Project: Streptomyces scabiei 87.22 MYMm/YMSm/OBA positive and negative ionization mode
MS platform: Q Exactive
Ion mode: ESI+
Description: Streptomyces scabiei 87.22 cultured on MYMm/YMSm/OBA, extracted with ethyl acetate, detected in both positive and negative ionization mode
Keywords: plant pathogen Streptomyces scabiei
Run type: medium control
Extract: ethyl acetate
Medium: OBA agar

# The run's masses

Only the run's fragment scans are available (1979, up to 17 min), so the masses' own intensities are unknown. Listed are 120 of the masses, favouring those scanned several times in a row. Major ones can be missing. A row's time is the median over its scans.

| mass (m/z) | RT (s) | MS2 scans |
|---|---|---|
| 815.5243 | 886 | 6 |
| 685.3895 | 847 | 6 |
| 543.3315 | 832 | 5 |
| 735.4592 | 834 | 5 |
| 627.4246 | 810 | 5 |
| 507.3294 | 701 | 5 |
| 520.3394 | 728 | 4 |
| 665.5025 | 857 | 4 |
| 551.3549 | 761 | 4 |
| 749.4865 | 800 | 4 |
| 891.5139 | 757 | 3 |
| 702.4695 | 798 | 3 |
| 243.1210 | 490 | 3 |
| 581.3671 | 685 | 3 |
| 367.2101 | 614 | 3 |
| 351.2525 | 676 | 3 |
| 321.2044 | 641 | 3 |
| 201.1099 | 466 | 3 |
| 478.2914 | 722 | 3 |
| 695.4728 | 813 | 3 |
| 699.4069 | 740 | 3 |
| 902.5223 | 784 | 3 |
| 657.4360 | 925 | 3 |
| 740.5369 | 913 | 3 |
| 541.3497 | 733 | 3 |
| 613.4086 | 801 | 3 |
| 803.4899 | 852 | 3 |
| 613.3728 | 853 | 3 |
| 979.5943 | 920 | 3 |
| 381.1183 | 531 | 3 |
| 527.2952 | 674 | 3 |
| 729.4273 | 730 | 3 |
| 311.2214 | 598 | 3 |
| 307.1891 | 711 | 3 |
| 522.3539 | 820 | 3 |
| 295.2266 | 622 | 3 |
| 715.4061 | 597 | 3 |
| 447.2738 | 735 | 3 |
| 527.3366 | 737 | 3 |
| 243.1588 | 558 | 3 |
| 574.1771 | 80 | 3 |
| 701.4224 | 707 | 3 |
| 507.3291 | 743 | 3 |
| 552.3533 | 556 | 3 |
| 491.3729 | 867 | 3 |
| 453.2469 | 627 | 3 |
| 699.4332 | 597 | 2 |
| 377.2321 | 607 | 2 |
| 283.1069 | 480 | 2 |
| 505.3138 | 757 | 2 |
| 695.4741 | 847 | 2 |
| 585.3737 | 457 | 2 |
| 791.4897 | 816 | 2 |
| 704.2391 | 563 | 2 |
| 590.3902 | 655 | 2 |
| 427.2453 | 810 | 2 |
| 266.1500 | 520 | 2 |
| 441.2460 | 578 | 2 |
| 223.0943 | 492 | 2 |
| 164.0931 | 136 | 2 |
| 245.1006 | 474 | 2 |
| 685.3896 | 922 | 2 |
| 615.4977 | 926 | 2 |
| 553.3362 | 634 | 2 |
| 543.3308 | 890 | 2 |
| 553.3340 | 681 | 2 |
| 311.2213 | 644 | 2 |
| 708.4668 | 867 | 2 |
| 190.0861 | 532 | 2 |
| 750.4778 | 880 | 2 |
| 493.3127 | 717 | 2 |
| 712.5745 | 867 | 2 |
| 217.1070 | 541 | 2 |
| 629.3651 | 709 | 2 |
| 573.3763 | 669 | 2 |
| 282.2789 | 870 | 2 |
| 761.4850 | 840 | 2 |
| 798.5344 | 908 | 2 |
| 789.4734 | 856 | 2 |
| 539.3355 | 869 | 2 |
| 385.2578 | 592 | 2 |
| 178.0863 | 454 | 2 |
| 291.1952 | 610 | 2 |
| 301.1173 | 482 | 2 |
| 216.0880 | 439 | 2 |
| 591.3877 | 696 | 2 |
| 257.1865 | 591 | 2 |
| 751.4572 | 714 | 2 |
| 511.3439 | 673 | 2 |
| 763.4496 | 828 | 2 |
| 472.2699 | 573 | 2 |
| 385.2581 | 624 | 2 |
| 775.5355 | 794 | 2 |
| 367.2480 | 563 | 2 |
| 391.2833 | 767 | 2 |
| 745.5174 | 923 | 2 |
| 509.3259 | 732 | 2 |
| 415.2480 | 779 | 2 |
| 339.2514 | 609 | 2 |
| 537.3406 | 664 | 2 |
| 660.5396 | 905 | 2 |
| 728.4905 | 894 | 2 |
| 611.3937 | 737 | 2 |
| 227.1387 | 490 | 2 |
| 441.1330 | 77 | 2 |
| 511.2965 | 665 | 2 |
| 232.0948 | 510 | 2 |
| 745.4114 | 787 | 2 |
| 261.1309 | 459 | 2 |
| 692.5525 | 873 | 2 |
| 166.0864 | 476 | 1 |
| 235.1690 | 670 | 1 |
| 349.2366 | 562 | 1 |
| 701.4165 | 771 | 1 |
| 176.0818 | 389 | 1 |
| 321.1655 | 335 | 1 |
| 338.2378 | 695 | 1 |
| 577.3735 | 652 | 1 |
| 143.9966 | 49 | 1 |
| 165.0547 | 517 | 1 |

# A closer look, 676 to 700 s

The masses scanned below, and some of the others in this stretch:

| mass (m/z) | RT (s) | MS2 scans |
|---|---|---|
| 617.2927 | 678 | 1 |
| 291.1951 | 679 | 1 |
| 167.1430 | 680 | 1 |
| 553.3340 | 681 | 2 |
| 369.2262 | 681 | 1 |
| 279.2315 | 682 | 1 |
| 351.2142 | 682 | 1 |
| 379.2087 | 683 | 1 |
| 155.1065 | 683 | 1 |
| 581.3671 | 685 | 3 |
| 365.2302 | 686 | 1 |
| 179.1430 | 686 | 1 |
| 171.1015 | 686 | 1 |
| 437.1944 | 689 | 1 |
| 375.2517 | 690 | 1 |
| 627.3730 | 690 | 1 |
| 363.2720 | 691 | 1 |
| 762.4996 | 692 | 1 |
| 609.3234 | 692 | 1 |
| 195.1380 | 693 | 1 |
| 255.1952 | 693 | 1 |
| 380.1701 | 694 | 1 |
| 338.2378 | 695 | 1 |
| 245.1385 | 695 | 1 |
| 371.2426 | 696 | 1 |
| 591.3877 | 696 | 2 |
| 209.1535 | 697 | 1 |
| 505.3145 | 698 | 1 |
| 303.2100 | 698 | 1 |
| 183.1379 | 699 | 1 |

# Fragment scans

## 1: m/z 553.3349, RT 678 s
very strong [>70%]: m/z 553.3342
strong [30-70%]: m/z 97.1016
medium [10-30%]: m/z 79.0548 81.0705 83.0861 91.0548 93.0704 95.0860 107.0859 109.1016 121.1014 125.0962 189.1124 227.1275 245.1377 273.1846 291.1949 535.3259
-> Precursor loses H2O to 535.3259. By mass alone: 125.0962 C8H13O+, 121.1014 C9H13+, 109.1016 C8H13+, 107.0859 C8H11+, 97.1016 C7H13+, 95.0860 C7H11+, 93.0704 C7H9+, 91.0548 C7H7+, 83.0861 C6H11+, 81.0705 C6H9+, 79.0548 C6H7+. Possible markers: 91.0548 (benzyl or tropylium).

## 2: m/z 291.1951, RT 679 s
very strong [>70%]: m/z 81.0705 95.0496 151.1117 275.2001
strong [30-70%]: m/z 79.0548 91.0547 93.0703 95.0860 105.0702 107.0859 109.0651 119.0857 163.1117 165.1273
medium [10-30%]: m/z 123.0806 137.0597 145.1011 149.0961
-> The ion is C18H27O3+. Estimated probability 1.00.
Fragment ions: 165.1273 C11H17O+; 163.1117 C11H15O+; 151.1117 C10H15O+; 149.0961 C10H13O+; 145.1011 C11H13+; 137.0597 C8H9O2+; 123.0806 C8H11O+; 119.0857 C9H11+; 109.0651 C7H9O+; 107.0859 C8H11+; 105.0702 C8H9+; 95.0860 C7H11+; 95.0496 C6H7O+; 93.0703 C7H9+; 91.0547 C7H7+; 81.0705 C6H9+; 79.0548 C6H7+

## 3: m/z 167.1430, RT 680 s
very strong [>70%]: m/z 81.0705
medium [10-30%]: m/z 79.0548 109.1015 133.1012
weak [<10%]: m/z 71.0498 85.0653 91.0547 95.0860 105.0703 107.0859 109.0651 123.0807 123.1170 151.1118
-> C11H19O+; most likely C11H18O as [M+H]+. No structure assigned. Estimated probability 0.79.
Possible structures for C11H18O [M+H]+ (probability): 2-(4-methylcyclohex-3-en-1-yl)but-3-en-2-ol, C=CC(C)(O)C1CC=C(C)CC1 0.05; 3-[(1S)-4-methylcyclohex-3-en-1-yl]but-2-en-1-ol, CC1=CCC(C(C)=CCO)CC1 0.04; Nopol, CC1(C)C2CC=C(CCO)C1C2 0.04; other 0.87
Fragment ions: 151.1118 C10H15O+ (loss of CH4); 133.1012 C10H13+; 123.1170 C9H15+ (loss of C2H4O); 123.0807 C8H11O+ (loss of C3H8); 109.1015 C8H13+ (loss of C3H6O); 109.0651 C7H9O+ (loss of C4H10); 107.0859 C8H11+ (loss of C3H8O); 105.0703 C8H9+; 95.0860 C7H11+ (loss of C4H8O); 91.0547 C7H7+; 85.0653 C5H9O+ (loss of C6H10); 81.0705 C6H9+ (loss of C5H10O); 79.0548 C6H7+ (loss of C5H12O); 71.0498 C4H7O+ (loss of C7H12)

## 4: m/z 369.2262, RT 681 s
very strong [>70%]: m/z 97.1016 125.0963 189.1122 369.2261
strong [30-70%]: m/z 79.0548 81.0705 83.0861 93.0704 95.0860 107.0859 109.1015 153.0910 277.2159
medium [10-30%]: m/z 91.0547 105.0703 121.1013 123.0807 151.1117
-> C20H33O6+; most likely C20H32O6 as [M+H]+. No structure assigned. Estimated probability 0.74.
Fragment ions: 369.2261 precursor; 277.2159 C18H29O2+ (loss of C2H4O4); 189.1122 C9H17O4+; 153.0910 C9H13O2+; 151.1117 C10H15O+; 125.0963 C8H13O+; 123.0807 C8H11O+; 121.1013 C9H13+; 109.1015 C8H13+; 107.0859 C8H11+; 105.0703 C8H9+; 97.1016 C7H13+; 95.0860 C7H11+; 93.0704 C7H9+; 91.0547 C7H7+; 83.0861 C6H11+; 81.0705 C6H9+; 79.0548 C6H7+

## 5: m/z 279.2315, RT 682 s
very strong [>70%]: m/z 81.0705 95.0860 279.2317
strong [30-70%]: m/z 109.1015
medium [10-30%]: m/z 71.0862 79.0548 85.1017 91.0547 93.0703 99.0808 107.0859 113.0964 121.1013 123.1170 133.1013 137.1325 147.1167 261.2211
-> Probably FA 18:3, C18H30O2, as [M+H]+. Estimated probability 0.81.
Fragment ions: 279.2317 precursor; 261.2211 C18H29O+ (loss of H2O); 147.1167 C11H15+; 137.1325 C10H17+; 133.1013 C10H13+; 123.1170 C9H15+; 121.1013 C9H13+; 113.0964 C7H13O+; 109.1015 C8H13+; 107.0859 C8H11+; 99.0808 C6H11O+; 95.0860 C7H11+; 93.0703 C7H9+; 91.0547 C7H7+; 85.1017 C6H13+; 81.0705 C6H9+; 79.0548 C6H7+; 71.0862 C5H11+

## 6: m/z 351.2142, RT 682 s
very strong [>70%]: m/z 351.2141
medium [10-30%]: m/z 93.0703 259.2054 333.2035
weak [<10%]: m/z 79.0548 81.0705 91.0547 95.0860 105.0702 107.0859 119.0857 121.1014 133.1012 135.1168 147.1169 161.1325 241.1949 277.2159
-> Ion formula probably C18H32NaO5+. This spectrum alone may not be enough to confirm it. Estimated probability 0.63.
Fragment ions: 351.2141 precursor; 333.2035 C18H30NaO4+ (loss of H2O); 277.2159 C18H29O2+; 259.2054 C18H27O+; 161.1325 C12H17+; 147.1169 C11H15+; 135.1168 C10H15+; 133.1012 C10H13+; 121.1014 C9H13+; 119.0857 C9H11+; 107.0859 C8H11+; 105.0702 C8H9+; 95.0860 C7H11+; 93.0703 C7H9+; 91.0547 C7H7+; 81.0705 C6H9+; 79.0548 C6H7+

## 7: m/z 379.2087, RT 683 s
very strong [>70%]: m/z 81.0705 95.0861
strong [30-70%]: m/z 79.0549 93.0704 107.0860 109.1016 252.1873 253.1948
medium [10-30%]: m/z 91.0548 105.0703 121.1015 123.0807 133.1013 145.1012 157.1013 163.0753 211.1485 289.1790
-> By mass alone: 157.1013 C12H13+, 145.1012 C11H13+, 133.1013 C10H13+, 123.0807 C8H11O+, 121.1015 C9H13+, 109.1016 C8H13+, 107.0860 C8H11+, 105.0703 C8H9+, 95.0861 C7H11+, 93.0704 C7H9+, 91.0548 C7H7+, 81.0705 C6H9+. Possible markers: 91.0548 (benzyl or tropylium). Formula candidates: C25H31OS+ 0.10; C19H32NaO6+ 0.09.

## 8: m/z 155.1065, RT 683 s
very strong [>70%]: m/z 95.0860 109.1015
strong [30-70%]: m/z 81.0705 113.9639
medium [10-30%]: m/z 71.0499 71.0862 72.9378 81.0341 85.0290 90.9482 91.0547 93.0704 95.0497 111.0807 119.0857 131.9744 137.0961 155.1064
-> The ion is C9H15O2+. Estimated probability 1.00.
Fragment ions: 155.1064 precursor; 137.0961 C9H13O+ (loss of H2O); 119.0857 C9H11+ (loss of 2 H2O); 111.0807 C7H11O+ (loss of C2H4O); 109.1015 C8H13+ (loss of CH2O2); 95.0860 C7H11+ (loss of C2H4O2); 95.0497 C6H7O+ (loss of C3H8O); 93.0704 C7H9+ (loss of C2H6O2); 91.0547 C7H7+; 85.0290 C4H5O2+ (loss of C5H10); 81.0705 C6H9+ (loss of C3H6O2); 81.0341 C5H5O+ (loss of C4H10O); 71.0862 C5H11+ (loss of C4H4O2); 71.0499 C4H7O+ (loss of C5H8O)

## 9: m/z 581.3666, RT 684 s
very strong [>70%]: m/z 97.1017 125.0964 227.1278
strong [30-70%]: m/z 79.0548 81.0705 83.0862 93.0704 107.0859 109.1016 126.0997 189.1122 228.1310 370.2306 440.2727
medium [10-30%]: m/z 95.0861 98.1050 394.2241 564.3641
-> The ion is C32H53O9+. Estimated probability 0.99.
Fragment ions: 227.1278 C12H19O4+; 189.1122 C9H17O4+; 125.0964 C8H13O+; 109.1016 C8H13+; 107.0859 C8H11+; 97.1017 C7H13+; 95.0861 C7H11+; 93.0704 C7H9+; 83.0862 C6H11+; 81.0705 C6H9+; 79.0548 C6H7+

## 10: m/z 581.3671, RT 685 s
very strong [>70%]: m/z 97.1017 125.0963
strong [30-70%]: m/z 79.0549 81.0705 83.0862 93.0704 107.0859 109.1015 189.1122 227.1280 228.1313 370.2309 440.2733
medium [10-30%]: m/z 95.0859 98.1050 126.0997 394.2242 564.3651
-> The ion is C32H53O9+. Estimated probability 0.99.
Fragment ions: 227.1280 C12H19O4+; 189.1122 C9H17O4+; 125.0963 C8H13O+; 109.1015 C8H13+; 107.0859 C8H11+; 97.1017 C7H13+; 95.0859 C7H11+; 93.0704 C7H9+; 83.0862 C6H11+; 81.0705 C6H9+; 79.0549 C6H7+

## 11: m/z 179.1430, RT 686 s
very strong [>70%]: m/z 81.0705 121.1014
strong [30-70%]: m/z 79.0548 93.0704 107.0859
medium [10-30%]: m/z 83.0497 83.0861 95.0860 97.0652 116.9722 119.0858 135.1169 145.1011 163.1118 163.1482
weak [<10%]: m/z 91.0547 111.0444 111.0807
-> The ion is C12H19O+. Estimated probability 1.00.
Fragment ions: 163.1118 C11H15O+ (loss of CH4); 145.1011 C11H13+; 135.1169 C10H15+ (loss of C2H4O); 121.1014 C9H13+ (loss of C3H6O); 119.0858 C9H11+ (loss of C3H8O); 111.0807 C7H11O+ (loss of C5H8); 107.0859 C8H11+ (loss of C4H8O); 97.0652 C6H9O+ (loss of C6H10); 95.0860 C7H11+ (loss of C5H8O); 93.0704 C7H9+ (loss of C5H10O); 91.0547 C7H7+ (loss of C5H12O); 83.0861 C6H11+ (loss of C6H8O); 83.0497 C5H7O+ (loss of C7H12); 81.0705 C6H9+ (loss of C6H10O); 79.0548 C6H7+

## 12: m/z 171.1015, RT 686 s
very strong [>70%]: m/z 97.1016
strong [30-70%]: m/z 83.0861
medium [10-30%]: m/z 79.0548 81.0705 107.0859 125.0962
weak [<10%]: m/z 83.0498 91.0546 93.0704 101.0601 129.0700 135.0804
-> The ion is C9H15O3+. Estimated probability 1.00.
Fragment ions: 135.0804 C9H11O+ (loss of 2 H2O); 125.0962 C8H13O+ (loss of CH2O2); 107.0859 C8H11+ (loss of CH2O2 + H2O); 101.0601 C5H9O2+ (loss of C4H6O); 97.1016 C7H13+ (loss of C2H2O3); 93.0704 C7H9+ (loss of C2H6O3); 91.0546 C7H7+; 83.0861 C6H11+ (loss of C3H4O3); 83.0498 C5H7O+ (loss of C4H8O2); 81.0705 C6H9+ (loss of C3H6O3); 79.0548 C6H7+ (loss of C3H8O3)

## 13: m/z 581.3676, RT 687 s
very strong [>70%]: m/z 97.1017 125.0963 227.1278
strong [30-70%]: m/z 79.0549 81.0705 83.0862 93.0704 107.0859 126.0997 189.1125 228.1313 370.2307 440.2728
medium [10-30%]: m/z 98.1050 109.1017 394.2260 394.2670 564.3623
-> The ion is C32H53O9+. Estimated probability 0.99.
Fragment ions: 227.1278 C12H19O4+; 189.1125 C9H17O4+; 125.0963 C8H13O+; 109.1017 C8H13+; 107.0859 C8H11+; 97.1017 C7H13+; 93.0704 C7H9+; 83.0862 C6H11+; 81.0705 C6H9+; 79.0549 C6H7+

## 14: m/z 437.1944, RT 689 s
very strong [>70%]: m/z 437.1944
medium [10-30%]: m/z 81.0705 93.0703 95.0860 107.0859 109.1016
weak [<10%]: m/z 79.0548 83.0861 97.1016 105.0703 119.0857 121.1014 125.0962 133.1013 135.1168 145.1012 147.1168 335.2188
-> By mass alone: 147.1168 C11H15+, 145.1012 C11H13+, 135.1168 C10H15+, 133.1013 C10H13+, 125.0962 C8H13O+, 121.1014 C9H13+, 119.0857 C9H11+, 109.1016 C8H13+, 107.0859 C8H11+, 105.0703 C8H9+, 97.1016 C7H13+, 95.0860 C7H11+, 93.0703 C7H9+, 83.0861 C6H11+, 81.0705 C6H9+, 79.0548 C6H7+. Formula candidates: C26H29O6+ 0.14. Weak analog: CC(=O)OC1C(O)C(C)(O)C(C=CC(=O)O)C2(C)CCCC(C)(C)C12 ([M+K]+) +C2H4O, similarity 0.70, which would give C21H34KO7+.

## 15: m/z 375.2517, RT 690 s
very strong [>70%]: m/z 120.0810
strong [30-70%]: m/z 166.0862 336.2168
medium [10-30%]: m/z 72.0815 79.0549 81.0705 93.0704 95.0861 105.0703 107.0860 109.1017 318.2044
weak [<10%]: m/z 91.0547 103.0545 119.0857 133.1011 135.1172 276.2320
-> By mass alone: 135.1172 C10H15+, 133.1011 C10H13+, 120.0810 C8H10N+, 119.0857 C9H11+, 109.1017 C8H13+, 107.0860 C8H11+, 105.0703 C8H9+, 103.0545 C8H7+, 95.0861 C7H11+, 93.0704 C7H9+, 91.0547 C7H7+, 81.0705 C6H9+. Possible markers: 120.0810 (phenylalanine immonium).

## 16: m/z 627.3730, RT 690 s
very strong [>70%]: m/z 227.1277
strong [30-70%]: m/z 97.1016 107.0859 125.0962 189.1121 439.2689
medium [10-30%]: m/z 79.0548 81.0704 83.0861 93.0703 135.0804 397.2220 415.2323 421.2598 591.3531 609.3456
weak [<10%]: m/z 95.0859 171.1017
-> Precursor loses 2 H2O to 591.3531. Formula candidates: C33H55O11+ 0.66. Top candidate: [M+H]+ of C33H54O11. Assuming C33H55O11+: assigned product ions: 591.3531 C33H51O9+, 439.2689 C24H39O7+, 421.2598 C24H37O6+, 415.2323 C21H35O8+, 397.2220 C21H33O7+, 227.1277 C12H19O4+, 189.1121 C9H17O4+, 171.1017 C9H15O3+, 135.0804 C9H11O+, 125.0962 C8H13O+, 107.0859 C8H11+, 97.1016 C7H13+, 95.0859 C7H11+, 93.0703 C7H9+, 83.0861 C6H11+, 81.0704 C6H9+, 79.0548 C6H7+.

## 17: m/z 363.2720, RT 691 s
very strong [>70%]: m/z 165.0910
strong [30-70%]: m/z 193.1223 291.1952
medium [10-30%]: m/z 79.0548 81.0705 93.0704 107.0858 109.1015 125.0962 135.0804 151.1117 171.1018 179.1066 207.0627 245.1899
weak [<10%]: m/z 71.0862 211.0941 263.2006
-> By mass alone: 151.1117 C10H15O+, 135.0804 C9H11O+, 125.0962 C8H13O+, 109.1015 C8H13+, 107.0858 C8H11+, 93.0704 C7H9+, 81.0705 C6H9+, 79.0548 C6H7+.

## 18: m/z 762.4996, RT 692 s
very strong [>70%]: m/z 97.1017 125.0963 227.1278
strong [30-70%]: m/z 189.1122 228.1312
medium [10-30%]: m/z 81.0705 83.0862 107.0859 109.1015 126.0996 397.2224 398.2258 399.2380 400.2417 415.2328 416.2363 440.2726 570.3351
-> C39H72NO13+; most likely C39H68O13 as [M+NH4]+. No structure assigned. Estimated probability 0.70.
Fragment ions: 416.2363 C28H32O3+•; 415.2328 C21H35O8+; 399.2380 C21H35O7+; 398.2258 C28H30O2+•; 397.2224 C21H33O7+; 227.1278 C12H19O4+; 189.1122 C9H17O4+; 125.0963 C8H13O+; 109.1015 C8H13+; 107.0859 C8H11+; 97.1017 C7H13+; 83.0862 C6H11+; 81.0705 C6H9+

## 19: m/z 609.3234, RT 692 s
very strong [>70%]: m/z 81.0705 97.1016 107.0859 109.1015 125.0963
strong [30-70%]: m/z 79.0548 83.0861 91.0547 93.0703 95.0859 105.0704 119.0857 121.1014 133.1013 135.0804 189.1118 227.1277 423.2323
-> By mass alone: 135.0804 C9H11O+, 133.1013 C10H13+, 125.0963 C8H13O+, 121.1014 C9H13+, 119.0857 C9H11+, 109.1015 C8H13+, 107.0859 C8H11+, 105.0704 C8H9+, 97.1016 C7H13+, 95.0859 C7H11+, 93.0703 C7H9+, 91.0547 C7H7+, 83.0861 C6H11+, 81.0705 C6H9+, 79.0548 C6H7+. Possible markers: 91.0547 (benzyl or tropylium).

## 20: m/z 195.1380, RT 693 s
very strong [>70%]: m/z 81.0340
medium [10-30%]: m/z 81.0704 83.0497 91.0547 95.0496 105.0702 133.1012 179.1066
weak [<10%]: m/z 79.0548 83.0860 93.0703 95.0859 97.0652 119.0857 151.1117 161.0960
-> The ion is C12H19O2+. Estimated probability 1.00.
Fragment ions: 179.1066 C11H15O2+ (loss of CH4); 161.0960 C11H13O+; 151.1117 C10H15O+ (loss of C2H4O); 133.1012 C10H13+ (loss of C2H6O2); 119.0857 C9H11+ (loss of C3H8O2); 105.0702 C8H9+ (loss of C4H10O2); 97.0652 C6H9O+ (loss of C6H10O); 95.0859 C7H11+; 95.0496 C6H7O+; 93.0703 C7H9+; 91.0547 C7H7+; 83.0860 C6H11+; 83.0497 C5H7O+; 81.0704 C6H9+; 81.0340 C5H5O+; 79.0548 C6H7+

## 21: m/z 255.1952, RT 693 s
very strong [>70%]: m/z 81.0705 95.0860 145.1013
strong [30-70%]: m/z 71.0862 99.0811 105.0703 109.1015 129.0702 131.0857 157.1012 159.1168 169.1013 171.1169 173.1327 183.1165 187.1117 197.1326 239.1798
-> Ion formula probably C15H27O3+. Estimated probability 0.81.
Fragment ions: 173.1327 C13H17+; 171.1169 C13H15+; 159.1168 C12H15+; 157.1012 C12H13+; 131.0857 C10H11+; 129.0702 C10H9+; 109.1015 C8H13+; 105.0703 C8H9+; 99.0811 C6H11O+; 95.0860 C7H11+; 81.0705 C6H9+; 71.0862 C5H11+

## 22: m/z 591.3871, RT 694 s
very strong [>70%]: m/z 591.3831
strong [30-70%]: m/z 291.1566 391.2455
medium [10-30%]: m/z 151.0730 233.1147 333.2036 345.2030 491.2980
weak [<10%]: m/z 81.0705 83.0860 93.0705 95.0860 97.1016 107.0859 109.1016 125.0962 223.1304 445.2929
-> By mass alone: 125.0962 C8H13O+, 109.1016 C8H13+, 107.0859 C8H11+, 97.1016 C7H13+, 95.0860 C7H11+, 93.0705 C7H9+, 83.0860 C6H11+, 81.0705 C6H9+. Formula candidates: C32H56NaO8+ 0.16.

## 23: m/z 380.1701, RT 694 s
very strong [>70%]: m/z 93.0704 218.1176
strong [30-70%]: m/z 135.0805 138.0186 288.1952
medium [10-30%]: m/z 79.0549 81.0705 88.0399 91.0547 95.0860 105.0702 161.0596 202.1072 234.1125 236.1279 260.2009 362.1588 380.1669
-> C19H26NO7+; most likely C19H25NO7 as [M+H]+. No structure assigned. Estimated probability 0.78.
Fragment ions: 380.1669 precursor; 236.1279 C13H18NO3+; 234.1125 C13H16NO3+; 218.1176 C13H16NO2+; 202.1072 C9H16NO4+; 161.0596 C10H9O2+; 138.0186 C6H4NO3+; 135.0805 C9H11O+; 105.0702 C8H9+; 95.0860 C7H11+; 93.0704 C7H9+; 91.0547 C7H7+; 88.0399 C3H6NO2+; 81.0705 C6H9+; 79.0549 C6H7+

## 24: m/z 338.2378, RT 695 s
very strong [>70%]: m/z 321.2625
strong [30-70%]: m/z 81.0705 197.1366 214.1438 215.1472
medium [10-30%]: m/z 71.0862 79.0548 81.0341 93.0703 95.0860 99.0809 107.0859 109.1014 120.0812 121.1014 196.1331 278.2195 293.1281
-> By mass alone: 121.1014 C9H13+, 120.0812 C8H10N+, 109.1014 C8H13+, 107.0859 C8H11+, 99.0809 C6H11O+, 95.0860 C7H11+, 93.0703 C7H9+, 81.0705 C6H9+, 81.0341 C5H5O+, 79.0548 C6H7+.

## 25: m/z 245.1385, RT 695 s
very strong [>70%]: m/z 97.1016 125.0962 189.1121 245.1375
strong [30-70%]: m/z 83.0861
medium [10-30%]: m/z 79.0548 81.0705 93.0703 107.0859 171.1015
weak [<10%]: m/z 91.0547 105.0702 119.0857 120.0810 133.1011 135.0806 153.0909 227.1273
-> The ion is C12H21O5+. May be an in-source fragment. Estimated probability 0.97.
Fragment ions: 245.1375 precursor; 227.1273 C12H19O4+ (loss of H2O); 189.1121 C9H17O4+ (loss of C3H4O); 171.1015 C9H15O3+ (loss of C3H6O2); 153.0909 C9H13O2+ (loss of C3H8O3); 135.0806 C9H11O+; 133.1011 C10H13+; 125.0962 C8H13O+; 119.0857 C9H11+; 107.0859 C8H11+; 105.0702 C8H9+; 97.1016 C7H13+; 93.0703 C7H9+; 91.0547 C7H7+; 83.0861 C6H11+; 81.0705 C6H9+; 79.0548 C6H7+

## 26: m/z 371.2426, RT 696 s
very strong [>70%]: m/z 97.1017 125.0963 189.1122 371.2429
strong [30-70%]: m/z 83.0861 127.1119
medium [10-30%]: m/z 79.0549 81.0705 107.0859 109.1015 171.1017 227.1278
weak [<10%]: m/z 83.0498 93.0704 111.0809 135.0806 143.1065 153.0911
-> C20H35O6+; most likely C20H34O6 as [M+H]+. No structure assigned. Estimated probability 0.81.
Fragment ions: 371.2429 precursor; 227.1278 C12H19O4+; 189.1122 C9H17O4+; 171.1017 C9H15O3+; 153.0911 C9H13O2+; 143.1065 C8H15O2+; 135.0806 C9H11O+; 127.1119 C8H15O+; 125.0963 C8H13O+; 111.0809 C7H11O+; 109.1015 C8H13+; 107.0859 C8H11+; 97.1017 C7H13+; 93.0704 C7H9+; 83.0861 C6H11+; 83.0498 C5H7O+; 81.0705 C6H9+; 79.0549 C6H7+

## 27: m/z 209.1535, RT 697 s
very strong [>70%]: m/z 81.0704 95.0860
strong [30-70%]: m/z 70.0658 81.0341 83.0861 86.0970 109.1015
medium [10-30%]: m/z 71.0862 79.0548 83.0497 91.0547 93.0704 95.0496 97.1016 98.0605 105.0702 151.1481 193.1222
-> By mass alone: 151.1481 C11H19+, 109.1015 C8H13+, 105.0702 C8H9+, 97.1016 C7H13+, 95.0860 C7H11+, 95.0496 C6H7O+, 93.0704 C7H9+, 91.0547 C7H7+, 86.0970 C5H12N+, 83.0861 C6H11+, 83.0497 C5H7O+, 81.0704 C6H9+, 81.0341 C5H5O+, 79.0548 C6H7+. Possible markers: 91.0547 (benzyl or tropylium), 86.0970 (leucine or isoleucine immonium).

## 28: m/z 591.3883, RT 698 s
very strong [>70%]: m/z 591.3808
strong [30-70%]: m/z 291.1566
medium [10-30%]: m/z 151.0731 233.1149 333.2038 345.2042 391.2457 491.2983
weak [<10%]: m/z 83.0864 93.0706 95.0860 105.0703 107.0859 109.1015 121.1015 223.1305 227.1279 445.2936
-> By mass alone: 121.1015 C9H13+, 109.1015 C8H13+, 107.0859 C8H11+, 105.0703 C8H9+, 95.0860 C7H11+.

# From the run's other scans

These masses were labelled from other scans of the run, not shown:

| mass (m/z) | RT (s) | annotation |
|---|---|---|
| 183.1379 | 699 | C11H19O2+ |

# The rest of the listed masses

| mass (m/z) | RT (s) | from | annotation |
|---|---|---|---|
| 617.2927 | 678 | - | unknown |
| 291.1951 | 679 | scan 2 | C18H27O3+ |
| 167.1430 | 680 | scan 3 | probably C11H18O [M+H]+ |
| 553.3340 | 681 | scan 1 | unknown |
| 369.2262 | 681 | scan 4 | probably C20H32O6 [M+H]+ |
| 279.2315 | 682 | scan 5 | likely FA 18:3, C18H30O2 [M+H]+ |
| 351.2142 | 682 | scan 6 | tentatively C18H32NaO5+ |
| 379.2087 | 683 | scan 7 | unknown |
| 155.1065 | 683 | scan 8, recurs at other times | C9H15O2+ (perhaps background, or a peak's tail) |
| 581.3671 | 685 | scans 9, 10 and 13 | C32H53O9+ |
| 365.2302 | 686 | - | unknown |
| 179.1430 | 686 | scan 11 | C12H19O+ |
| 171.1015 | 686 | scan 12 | C9H15O3+ |
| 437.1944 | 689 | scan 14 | unknown |
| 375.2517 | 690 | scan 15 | unknown |
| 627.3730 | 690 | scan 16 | unknown |
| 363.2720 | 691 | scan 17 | unknown |
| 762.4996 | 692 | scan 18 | probably C39H68O13 [M+NH4]+ |
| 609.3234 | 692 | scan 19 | unknown |
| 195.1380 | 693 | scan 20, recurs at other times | C12H19O2+ (perhaps background, or a peak's tail) |
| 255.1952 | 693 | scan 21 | tentatively C15H27O3+ |
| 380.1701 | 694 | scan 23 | probably C19H25NO7 [M+H]+ |
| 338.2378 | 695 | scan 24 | unknown |
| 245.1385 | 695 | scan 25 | probably C12H21O5+ |
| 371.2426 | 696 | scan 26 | probably C20H34O6 [M+H]+ |
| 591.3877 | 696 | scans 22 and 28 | unknown |
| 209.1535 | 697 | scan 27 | unknown |
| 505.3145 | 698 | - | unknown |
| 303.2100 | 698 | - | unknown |